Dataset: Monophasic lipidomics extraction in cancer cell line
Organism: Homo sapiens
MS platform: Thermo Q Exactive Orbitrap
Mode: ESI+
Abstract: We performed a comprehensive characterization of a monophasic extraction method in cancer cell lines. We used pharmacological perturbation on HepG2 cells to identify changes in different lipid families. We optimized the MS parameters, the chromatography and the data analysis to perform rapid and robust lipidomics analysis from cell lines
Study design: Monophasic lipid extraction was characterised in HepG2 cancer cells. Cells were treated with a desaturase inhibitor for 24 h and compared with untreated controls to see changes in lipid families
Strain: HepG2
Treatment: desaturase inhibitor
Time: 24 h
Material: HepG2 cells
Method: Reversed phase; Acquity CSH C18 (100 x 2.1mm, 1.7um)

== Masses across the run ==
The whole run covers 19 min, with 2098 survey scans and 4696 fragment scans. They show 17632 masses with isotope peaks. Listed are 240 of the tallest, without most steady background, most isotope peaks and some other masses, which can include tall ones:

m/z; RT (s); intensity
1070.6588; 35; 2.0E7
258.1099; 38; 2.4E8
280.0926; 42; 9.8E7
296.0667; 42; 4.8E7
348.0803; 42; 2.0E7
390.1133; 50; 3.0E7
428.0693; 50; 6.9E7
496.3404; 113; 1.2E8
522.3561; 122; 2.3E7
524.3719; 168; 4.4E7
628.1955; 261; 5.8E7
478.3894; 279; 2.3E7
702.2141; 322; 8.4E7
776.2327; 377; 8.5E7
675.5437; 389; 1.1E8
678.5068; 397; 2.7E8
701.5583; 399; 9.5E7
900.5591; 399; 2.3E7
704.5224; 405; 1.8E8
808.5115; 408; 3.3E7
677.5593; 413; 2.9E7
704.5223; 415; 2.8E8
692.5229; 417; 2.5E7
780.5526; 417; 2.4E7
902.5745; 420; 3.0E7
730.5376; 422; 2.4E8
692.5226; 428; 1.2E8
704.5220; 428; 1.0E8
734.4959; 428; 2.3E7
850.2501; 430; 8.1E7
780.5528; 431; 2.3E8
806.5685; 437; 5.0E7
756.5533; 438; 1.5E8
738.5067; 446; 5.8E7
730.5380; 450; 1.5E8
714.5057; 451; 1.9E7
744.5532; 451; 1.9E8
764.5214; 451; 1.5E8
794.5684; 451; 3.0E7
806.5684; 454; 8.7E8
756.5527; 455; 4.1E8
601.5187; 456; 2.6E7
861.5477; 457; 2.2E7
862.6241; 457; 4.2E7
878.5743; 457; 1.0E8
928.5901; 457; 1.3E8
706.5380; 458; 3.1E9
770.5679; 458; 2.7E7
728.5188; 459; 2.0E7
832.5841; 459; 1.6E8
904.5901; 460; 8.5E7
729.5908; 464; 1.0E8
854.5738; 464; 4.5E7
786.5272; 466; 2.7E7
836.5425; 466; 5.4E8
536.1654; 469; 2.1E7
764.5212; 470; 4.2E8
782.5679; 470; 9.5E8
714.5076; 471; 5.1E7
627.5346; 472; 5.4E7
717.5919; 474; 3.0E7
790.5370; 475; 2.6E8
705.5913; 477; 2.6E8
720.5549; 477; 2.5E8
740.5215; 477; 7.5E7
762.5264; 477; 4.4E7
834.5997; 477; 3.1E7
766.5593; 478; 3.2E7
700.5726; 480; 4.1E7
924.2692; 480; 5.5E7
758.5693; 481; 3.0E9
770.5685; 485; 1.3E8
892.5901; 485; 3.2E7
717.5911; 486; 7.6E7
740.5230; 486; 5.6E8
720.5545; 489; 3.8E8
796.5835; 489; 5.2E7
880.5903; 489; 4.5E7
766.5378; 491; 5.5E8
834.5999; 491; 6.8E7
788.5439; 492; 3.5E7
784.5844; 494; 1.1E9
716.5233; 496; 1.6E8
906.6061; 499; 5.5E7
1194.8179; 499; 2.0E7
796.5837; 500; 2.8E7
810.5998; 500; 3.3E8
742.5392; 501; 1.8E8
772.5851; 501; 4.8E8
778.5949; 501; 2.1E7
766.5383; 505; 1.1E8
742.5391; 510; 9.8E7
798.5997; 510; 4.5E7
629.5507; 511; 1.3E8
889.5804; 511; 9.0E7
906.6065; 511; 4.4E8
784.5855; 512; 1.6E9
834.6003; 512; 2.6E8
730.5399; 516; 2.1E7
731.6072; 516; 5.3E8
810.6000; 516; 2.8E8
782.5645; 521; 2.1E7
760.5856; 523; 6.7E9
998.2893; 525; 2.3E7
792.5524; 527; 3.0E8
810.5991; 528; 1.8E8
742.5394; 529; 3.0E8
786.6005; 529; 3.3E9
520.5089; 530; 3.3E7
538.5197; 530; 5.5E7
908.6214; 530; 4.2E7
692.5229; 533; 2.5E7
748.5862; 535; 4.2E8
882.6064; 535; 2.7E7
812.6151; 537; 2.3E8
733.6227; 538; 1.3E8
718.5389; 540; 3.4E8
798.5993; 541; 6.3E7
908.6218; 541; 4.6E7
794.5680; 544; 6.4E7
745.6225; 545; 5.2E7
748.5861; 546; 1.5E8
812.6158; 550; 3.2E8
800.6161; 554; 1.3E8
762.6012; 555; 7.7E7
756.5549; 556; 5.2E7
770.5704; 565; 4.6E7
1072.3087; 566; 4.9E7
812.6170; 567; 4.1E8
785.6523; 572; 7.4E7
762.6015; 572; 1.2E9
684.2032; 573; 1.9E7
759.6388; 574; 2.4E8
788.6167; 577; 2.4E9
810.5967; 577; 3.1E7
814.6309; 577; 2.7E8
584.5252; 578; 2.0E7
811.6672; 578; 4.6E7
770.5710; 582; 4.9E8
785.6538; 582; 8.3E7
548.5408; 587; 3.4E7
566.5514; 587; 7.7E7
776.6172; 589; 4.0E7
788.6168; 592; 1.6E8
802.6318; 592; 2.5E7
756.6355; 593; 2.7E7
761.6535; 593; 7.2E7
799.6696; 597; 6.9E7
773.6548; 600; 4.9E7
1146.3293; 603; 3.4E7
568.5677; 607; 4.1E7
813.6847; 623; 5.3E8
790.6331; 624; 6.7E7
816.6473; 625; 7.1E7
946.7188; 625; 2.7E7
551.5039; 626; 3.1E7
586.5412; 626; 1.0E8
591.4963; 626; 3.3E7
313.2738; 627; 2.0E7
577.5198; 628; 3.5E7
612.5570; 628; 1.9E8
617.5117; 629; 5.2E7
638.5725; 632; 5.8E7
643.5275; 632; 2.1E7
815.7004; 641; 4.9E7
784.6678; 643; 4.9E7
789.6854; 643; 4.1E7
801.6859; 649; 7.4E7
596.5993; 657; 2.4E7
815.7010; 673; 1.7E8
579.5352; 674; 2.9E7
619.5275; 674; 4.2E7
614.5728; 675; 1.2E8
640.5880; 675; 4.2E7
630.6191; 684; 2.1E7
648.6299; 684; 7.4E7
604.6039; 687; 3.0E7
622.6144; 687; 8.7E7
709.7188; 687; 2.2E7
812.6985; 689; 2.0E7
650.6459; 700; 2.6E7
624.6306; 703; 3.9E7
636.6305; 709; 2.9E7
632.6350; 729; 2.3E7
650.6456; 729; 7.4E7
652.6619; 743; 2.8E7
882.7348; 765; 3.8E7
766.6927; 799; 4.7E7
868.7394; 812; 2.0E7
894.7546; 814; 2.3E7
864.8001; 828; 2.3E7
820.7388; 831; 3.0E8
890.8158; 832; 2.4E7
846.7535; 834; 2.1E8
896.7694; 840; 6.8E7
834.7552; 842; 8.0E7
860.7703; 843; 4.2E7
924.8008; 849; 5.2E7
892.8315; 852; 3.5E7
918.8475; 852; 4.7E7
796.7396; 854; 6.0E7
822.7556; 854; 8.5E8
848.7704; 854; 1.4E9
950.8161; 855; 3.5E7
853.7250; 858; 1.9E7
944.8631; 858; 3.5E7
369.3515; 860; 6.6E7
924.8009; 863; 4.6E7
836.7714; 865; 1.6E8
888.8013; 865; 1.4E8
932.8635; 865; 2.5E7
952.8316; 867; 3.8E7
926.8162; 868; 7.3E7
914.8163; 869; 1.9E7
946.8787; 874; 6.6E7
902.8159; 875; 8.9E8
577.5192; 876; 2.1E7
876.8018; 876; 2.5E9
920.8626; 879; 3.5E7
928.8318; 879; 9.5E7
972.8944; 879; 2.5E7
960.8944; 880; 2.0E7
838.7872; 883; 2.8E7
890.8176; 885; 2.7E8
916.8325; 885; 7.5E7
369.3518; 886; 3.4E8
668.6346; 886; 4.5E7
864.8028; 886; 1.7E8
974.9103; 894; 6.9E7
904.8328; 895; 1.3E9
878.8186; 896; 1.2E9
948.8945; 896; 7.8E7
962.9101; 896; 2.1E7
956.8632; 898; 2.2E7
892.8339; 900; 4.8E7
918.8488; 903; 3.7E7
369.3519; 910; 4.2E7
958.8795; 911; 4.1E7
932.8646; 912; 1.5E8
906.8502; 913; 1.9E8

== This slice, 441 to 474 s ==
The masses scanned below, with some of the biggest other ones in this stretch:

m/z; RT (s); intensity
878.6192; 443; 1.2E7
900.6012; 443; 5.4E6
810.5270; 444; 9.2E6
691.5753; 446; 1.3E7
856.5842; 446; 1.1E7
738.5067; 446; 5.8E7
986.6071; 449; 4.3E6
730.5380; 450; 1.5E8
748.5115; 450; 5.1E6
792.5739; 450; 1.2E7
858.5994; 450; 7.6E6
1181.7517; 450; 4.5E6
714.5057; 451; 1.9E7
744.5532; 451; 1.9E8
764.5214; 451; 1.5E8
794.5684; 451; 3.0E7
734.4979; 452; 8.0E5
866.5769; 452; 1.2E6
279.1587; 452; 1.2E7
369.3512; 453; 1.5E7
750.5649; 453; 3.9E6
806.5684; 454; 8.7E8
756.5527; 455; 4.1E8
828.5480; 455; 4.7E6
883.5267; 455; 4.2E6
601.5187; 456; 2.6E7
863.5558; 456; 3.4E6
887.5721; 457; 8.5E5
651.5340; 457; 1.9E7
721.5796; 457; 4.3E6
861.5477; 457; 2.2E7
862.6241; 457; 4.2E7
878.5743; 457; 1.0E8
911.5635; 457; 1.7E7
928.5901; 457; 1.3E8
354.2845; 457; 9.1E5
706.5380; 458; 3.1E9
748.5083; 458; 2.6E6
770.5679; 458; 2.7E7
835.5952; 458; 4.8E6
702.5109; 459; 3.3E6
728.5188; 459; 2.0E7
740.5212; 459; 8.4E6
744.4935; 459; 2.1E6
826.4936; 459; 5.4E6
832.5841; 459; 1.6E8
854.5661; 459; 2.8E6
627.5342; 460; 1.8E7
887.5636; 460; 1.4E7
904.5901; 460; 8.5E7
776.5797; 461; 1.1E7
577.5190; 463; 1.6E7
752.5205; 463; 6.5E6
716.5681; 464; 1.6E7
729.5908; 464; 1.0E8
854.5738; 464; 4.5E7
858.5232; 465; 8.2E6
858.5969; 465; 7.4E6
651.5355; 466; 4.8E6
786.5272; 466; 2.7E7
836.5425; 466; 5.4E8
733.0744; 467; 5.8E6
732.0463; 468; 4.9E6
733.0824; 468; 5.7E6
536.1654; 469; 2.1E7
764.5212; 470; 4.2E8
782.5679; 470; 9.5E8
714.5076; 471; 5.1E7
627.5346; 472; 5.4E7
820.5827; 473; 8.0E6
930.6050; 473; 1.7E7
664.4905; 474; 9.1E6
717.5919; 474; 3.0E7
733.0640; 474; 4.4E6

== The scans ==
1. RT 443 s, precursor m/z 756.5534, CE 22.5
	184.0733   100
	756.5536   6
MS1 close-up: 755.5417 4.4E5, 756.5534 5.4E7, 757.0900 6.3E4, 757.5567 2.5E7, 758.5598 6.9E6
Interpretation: Ion C42H79NO8P+, likely [M+H]+ of C42H78NO8P; structure open. (p = 0.88) Likely class: Glycerophospholipids.

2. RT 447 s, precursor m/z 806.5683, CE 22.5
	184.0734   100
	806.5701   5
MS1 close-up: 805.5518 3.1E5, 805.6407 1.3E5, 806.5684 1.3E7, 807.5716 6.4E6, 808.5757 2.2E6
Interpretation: Ion C46H81NO8P+, likely [M+H]+ of C46H80NO8P; structure open. (p = 0.88) Likely class: Glycerophospholipids.

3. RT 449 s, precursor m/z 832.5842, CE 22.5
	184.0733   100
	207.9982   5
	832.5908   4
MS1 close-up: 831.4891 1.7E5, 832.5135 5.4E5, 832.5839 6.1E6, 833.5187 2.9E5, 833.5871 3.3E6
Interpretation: Ion C48H83NO8P+, likely [M+H]+ of C48H82NO8P; structure open. (p = 0.84)

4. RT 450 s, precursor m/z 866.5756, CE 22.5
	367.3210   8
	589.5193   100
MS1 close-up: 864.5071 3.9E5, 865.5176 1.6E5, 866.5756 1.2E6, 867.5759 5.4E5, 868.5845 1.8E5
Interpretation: Peaks explained: 589.5193 C38H69O4+, 367.3210 C23H43O3+. phosphatidylinositol; PI 35:2; C44H81O13P; [M+NH4]+. Sum composition; the individual chains are not resolved.

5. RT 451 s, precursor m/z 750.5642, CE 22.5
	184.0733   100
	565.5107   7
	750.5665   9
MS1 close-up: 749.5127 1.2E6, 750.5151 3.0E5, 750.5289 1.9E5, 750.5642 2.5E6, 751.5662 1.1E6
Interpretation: Best ion formula, uncertain: C40H81NO9P+. This scan alone may not settle the call. (p = 0.73)

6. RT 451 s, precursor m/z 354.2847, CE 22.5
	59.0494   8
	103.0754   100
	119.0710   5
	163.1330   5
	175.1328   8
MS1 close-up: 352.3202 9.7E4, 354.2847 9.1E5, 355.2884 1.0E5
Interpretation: Fragments: 175.1328 C9H19O3+, 163.1330 C8H19O3+, 119.0710 C5H11O3+, 103.0754 C5H11O2+, 59.0494 C3H7O+. Ion C17H40NO6+, likely [M+NH4]+ of C17H36O6; structure open. (p = 0.94). Likely class: Organooxygen compounds.
Possible structures for C17H36O6 [M+NH4]+ (probability):
- CCCCOCCOCCOCOCCOCCOCCCC (28%)
- none of these (72%)

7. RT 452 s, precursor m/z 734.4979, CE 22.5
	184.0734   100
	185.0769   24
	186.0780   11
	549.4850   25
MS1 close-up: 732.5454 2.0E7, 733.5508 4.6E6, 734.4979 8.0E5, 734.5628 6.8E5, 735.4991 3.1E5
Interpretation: Fragments: 549.4850 C35H65O4+, 184.0734 C5H15NO4P+. Ion C38H73NO10P+, likely [M+H]+ of C38H72NO10P; structure open. (p = 0.98) Likely class: Glycerophospholipids.

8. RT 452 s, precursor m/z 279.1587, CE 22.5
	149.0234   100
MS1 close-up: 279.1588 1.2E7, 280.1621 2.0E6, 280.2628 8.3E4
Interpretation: Ion C16H23O4+, likely [M+H]+ of C16H22O4; structure open. (p = 0.72). Likely class: Benzene and substituted derivatives.
Possible structures for C16H22O4 [M+H]+ (probability):
- Dibutyl phthalate, CCCCOC(=O)c1ccccc1C(=O)OCCCC (44%)
- Diisobutyl phthalate, CC(C)COC(=O)c1ccccc1C(=O)OCC(C)C (8%)
- Butyl isobutyl phthalate, CCCCOC(=O)c1ccccc1C(=O)OCC(C)C (6%)
- Octyl hydrogen phthalate, CCCCCCCCOC(=O)c1ccccc1C(=O)O (5%)
- none of these (37%)

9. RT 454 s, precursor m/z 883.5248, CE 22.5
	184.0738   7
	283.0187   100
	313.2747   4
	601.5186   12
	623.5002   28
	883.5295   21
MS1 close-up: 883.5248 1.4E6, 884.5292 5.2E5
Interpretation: Peaks explained: 313.2747 C19H37O3+, 283.0187 C6H13NaO9P+. Ion C45H81NaO13P+, likely [M+Na]+ of C45H81O13P; structure open. (p = 0.96) Likely class: Glycerophospholipids.

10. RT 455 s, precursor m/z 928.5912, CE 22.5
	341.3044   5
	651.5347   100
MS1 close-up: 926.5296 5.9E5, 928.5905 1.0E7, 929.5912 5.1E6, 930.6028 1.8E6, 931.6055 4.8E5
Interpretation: phosphatidylinositol; PI 40:6; C49H83O13P; [M+NH4]+.

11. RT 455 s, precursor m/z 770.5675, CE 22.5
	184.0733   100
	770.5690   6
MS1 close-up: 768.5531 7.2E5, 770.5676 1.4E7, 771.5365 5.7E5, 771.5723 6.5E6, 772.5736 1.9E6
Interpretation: Best ion formula, uncertain: C43H81NO8P+.

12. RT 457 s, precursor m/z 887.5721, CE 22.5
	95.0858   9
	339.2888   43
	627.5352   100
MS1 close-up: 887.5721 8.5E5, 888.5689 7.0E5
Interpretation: Ion C47H84O13P+, likely [M+H]+ of C47H83O13P; structure open. (p = 0.97) Likely class: Glycerophospholipids.

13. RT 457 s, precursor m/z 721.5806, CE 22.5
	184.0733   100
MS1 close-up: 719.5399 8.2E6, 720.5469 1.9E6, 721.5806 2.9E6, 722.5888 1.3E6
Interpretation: Ion C39H82N2O7P+, likely [M+H]+ of C39H81N2O7P; structure open. (p = 0.74)

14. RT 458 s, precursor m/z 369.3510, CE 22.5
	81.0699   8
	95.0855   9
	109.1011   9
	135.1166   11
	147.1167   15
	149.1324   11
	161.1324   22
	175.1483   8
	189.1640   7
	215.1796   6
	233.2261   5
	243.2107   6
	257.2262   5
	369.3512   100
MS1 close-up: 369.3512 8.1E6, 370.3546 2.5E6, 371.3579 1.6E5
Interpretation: Assigned product ions: 161.1324 C12H17+, 149.1324 C11H17+, 147.1167 C11H15+, 135.1166 C10H15+. Composition C27H45+; not identified further. (p = 1.00) Likely class: Steroids and steroid derivatives.

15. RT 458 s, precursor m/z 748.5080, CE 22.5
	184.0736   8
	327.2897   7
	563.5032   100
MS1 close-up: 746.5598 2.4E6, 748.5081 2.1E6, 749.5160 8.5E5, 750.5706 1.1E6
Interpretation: Fragment formulas: 563.5032 C36H67O4+, 327.2897 C20H39O3+, 184.0736 C5H15NO4P+. Composition C39H75NO10P+; not identified further. (p = 1.00) Likely class: Glycerophospholipids.

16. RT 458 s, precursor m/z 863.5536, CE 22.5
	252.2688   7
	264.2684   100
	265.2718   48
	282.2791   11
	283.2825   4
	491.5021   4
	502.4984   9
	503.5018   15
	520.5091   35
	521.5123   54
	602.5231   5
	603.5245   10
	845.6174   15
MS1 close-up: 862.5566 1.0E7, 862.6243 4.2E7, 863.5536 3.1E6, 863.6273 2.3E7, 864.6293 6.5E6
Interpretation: Best ion formula, uncertain: C45H82O13P+. What was isolated is the M+2 isotope of that ion. The spectrum may be mixed.

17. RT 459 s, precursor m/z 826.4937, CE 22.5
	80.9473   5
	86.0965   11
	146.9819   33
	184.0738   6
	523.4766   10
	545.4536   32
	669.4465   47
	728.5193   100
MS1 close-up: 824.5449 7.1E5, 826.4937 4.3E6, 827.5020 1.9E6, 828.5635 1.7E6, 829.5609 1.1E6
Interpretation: Mass differences fit H3PO4 to 728.5193. Small ions: 86.0965 C5H12N+. No formula scored well. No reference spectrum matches.

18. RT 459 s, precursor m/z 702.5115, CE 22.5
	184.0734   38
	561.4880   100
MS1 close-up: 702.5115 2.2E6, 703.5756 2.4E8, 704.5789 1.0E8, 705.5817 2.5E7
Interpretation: No formula scored well. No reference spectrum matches.

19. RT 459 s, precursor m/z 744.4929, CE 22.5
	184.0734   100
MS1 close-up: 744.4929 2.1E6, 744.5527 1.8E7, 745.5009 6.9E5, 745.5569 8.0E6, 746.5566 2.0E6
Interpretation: Probably PC 30:0, C38H76NO8P, as [M+K]+. This ion alone may not settle the call. (p = 0.81) The spectrum may be mixed.

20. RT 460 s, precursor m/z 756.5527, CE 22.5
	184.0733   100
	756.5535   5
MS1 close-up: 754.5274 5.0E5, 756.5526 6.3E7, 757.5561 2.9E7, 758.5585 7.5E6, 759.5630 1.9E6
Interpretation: Ion C42H79NO8P+, likely [M+H]+ of C42H78NO8P; structure open. (p = 0.88) Likely class: Glycerophospholipids.

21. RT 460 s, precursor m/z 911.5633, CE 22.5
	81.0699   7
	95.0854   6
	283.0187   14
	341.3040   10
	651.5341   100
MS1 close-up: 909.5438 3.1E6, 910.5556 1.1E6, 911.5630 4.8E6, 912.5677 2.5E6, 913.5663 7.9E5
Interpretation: Comes out with scan 10, and the two masses fit one molecule, C49H83O13P, as [M+NH4]+ there and [M+H]+ here. Peaks explained: 341.3040 C21H41O3+, 81.0699 C6H9+. Probably PI 40:6, C49H83O13P, as [M+H]+. (p = 0.85)

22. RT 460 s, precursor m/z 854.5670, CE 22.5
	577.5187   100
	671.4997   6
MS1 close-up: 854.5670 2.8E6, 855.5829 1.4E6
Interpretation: Elutes with scan 3, and together they fit one molecule, C48H82NO8P, as [M+H]+ there and [M+Na]+ here. Lipid PC 40:7 (C48H82NO8P, [M+Na]+); chains and positions are not fixed. This ion alone may not settle the call. (p = 0.93)

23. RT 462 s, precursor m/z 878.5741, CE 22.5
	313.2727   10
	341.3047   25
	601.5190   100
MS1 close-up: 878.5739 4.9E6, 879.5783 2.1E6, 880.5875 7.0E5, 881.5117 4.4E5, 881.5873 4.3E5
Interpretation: Assigned ions: 601.5190 C39H69O4+, 341.3047 C21H41O3+, 313.2727 C19H37O3+. Level 3: PI 36:3 | C45H81O13P | [M+NH4]+.

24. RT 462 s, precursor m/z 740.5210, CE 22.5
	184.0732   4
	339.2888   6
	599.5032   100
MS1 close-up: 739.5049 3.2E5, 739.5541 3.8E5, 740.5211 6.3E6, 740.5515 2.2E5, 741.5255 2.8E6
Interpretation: Composition C41H75NO8P+; not identified further. (p = 1.00) Likely class: Glycerophospholipids.

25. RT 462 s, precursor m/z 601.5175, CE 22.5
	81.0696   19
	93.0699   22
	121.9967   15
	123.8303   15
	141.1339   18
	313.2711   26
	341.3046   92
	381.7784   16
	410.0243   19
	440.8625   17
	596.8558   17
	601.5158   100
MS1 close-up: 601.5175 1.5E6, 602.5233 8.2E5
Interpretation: Comes out with scan 23, which has this ion among its fragments, so it may be a piece formed before the scan. Going by this scan only: Small ions: 93.0699 C7H9+, 81.0696 C6H9+. No formula scored well. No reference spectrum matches.

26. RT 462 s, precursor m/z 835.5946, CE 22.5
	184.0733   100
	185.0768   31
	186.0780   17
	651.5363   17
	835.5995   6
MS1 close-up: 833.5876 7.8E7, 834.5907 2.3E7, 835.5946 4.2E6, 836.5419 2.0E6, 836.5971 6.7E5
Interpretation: Best ion formula, uncertain: C47H84N2O8P+. This ion alone may not settle the call. (p = 0.73)

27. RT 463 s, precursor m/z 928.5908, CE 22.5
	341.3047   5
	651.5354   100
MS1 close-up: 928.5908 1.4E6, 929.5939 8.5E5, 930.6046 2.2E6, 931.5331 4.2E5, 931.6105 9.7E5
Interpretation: Probably PI 40:6, C49H83O13P, as [M+NH4]+. (p = 0.78)

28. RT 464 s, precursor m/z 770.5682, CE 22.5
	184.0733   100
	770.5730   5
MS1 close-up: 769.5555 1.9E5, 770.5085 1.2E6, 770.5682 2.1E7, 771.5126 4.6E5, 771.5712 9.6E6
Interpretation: Best ion formula, uncertain: C43H81NO8P+.

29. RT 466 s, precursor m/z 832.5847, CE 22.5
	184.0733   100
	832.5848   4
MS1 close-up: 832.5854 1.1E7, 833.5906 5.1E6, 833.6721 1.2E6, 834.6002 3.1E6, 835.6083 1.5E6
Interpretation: Appears at about the same time as scan 22, and the two masses fit one molecule, C48H82NO8P, as [M+Na]+ there and [M+H]+ here. So this ion is probably C48H83NO8P+.

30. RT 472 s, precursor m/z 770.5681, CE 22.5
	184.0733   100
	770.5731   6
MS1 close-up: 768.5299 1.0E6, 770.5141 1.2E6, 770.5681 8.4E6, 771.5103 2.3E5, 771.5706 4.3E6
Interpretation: Best ion formula, uncertain: C43H81NO8P+. (p = 0.81)

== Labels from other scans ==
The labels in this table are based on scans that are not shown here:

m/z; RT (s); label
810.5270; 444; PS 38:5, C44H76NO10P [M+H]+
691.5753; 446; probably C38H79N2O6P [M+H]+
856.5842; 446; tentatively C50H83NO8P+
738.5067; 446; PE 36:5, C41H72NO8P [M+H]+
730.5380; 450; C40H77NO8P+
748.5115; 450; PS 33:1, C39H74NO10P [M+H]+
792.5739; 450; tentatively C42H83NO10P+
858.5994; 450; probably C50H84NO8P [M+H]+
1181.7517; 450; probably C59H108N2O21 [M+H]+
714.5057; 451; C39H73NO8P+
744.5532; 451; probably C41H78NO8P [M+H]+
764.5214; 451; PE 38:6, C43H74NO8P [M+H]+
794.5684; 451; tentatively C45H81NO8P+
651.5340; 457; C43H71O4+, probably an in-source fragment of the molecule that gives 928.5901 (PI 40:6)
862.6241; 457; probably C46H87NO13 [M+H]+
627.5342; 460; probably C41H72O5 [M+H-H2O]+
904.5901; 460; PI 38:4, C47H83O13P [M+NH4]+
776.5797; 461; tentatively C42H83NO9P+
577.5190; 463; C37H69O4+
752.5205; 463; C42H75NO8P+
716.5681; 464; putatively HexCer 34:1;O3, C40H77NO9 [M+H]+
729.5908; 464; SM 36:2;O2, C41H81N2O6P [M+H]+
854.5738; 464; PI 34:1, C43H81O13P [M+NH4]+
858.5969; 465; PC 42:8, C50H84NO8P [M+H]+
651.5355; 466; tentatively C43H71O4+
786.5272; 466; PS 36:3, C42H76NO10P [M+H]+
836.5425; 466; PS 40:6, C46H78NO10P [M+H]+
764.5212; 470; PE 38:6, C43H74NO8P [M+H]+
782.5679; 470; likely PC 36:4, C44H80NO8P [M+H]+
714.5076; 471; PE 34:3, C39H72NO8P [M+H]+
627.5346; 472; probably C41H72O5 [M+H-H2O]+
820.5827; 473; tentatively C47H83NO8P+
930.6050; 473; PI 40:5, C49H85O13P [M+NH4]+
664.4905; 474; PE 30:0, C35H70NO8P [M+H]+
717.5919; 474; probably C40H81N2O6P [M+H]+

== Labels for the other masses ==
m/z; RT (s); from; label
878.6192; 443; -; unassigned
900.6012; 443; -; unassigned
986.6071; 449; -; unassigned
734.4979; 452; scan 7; probably C38H72NO10P [M+H]+
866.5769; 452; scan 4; PI 35:2, C44H81O13P [M+NH4]+
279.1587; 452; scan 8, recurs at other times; probably C16H22O4 [M+H]+ (perhaps background, or a peak's tail)
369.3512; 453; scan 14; C27H45+
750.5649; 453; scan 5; tentatively C40H81NO9P+
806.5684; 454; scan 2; probably C46H80NO8P [M+H]+
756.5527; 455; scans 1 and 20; probably C42H78NO8P [M+H]+
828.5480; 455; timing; probably [M+Na]+ of the molecule that gives 806.5684 (C46H80NO8P)
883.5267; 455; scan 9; probably C45H81O13P [M+Na]+
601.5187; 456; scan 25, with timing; probably an in-source fragment of the molecule that gives 878.5743 (PI 36:3)
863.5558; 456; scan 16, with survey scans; probably an isotope peak of 861.5477
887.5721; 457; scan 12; probably C47H83O13P [M+H]+
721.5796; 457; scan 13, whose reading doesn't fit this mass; unassigned
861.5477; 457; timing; probably [M+H]+ of the molecule that gives 878.5743 (PI 36:3)
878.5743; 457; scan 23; PI 36:3, C45H81O13P [M+NH4]+
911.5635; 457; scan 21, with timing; probably [M+H]+ of the molecule that gives 928.5901 (PI 40:6)
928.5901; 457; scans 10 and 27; PI 40:6, C49H83O13P [M+NH4]+
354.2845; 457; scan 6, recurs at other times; probably C17H36O6 [M+NH4]+ (perhaps background, or a peak's tail)
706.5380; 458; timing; probably [M+H]+ of the molecule that gives 744.4935 (likely PC 30:0)
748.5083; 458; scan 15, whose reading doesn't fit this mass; unassigned
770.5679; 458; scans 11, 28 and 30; tentatively C43H81NO8P+
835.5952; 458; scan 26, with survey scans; probably an isotope peak of 832.5841, and not the ion that its scan alone suggests
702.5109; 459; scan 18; unassigned
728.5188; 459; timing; probably [M+Na]+ of the molecule that gives 744.4935 (likely PC 30:0)
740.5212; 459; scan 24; C41H75NO8P+
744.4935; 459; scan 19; likely PC 30:0, C38H76NO8P [M+K]+ (the spectrum may be mixed)
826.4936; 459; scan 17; unassigned
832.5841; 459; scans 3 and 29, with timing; probably [M+H]+ of the molecule that gives 854.5661 (likely PC 40:7)
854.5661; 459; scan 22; likely PC 40:7, C48H82NO8P [M+Na]+
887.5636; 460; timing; probably [M+H]+ of the molecule that gives 904.5901 (PI 38:4)
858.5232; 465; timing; probably [M+Na]+ of the molecule that gives 836.5425 (PS 40:6)
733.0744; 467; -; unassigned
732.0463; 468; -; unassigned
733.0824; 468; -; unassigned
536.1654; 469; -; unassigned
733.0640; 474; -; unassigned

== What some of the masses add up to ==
- At 454 s, 2 masses probably come from one molecule, C46H80NO8P: 806.5684 [M+H]+ and 828.5480 [M+Na]+.
- At 457 s, 3 masses probably come from one molecule, PI 40:6 (C49H83O13P): 928.5901 [M+NH4]+, 911.5635 [M+H]+ and 651.5340 fragment.
- At 457 s, 3 masses probably come from one molecule, PI 36:3 (C45H81O13P): 878.5743 [M+NH4]+, 861.5477 [M+H]+ and 601.5187 fragment.
- At 459 s, 2 masses probably come from one molecule, likely PC 40:7 (C48H82NO8P): 854.5661 [M+Na]+ and 832.5841 [M+H]+.
- At 459 s, 3 masses probably come from one molecule, likely PC 30:0 (C38H76NO8P): 744.4935 [M+K]+, 706.5380 [M+H]+ and 728.5188 [M+Na]+.
- At 460 s, 2 masses probably come from one molecule, PI 38:4 (C47H83O13P): 904.5901 [M+NH4]+ and 887.5636 [M+H]+.
- At 466 s, 2 masses probably come from one molecule, PS 40:6 (C46H78NO10P): 836.5425 [M+H]+ and 858.5232 [M+Na]+.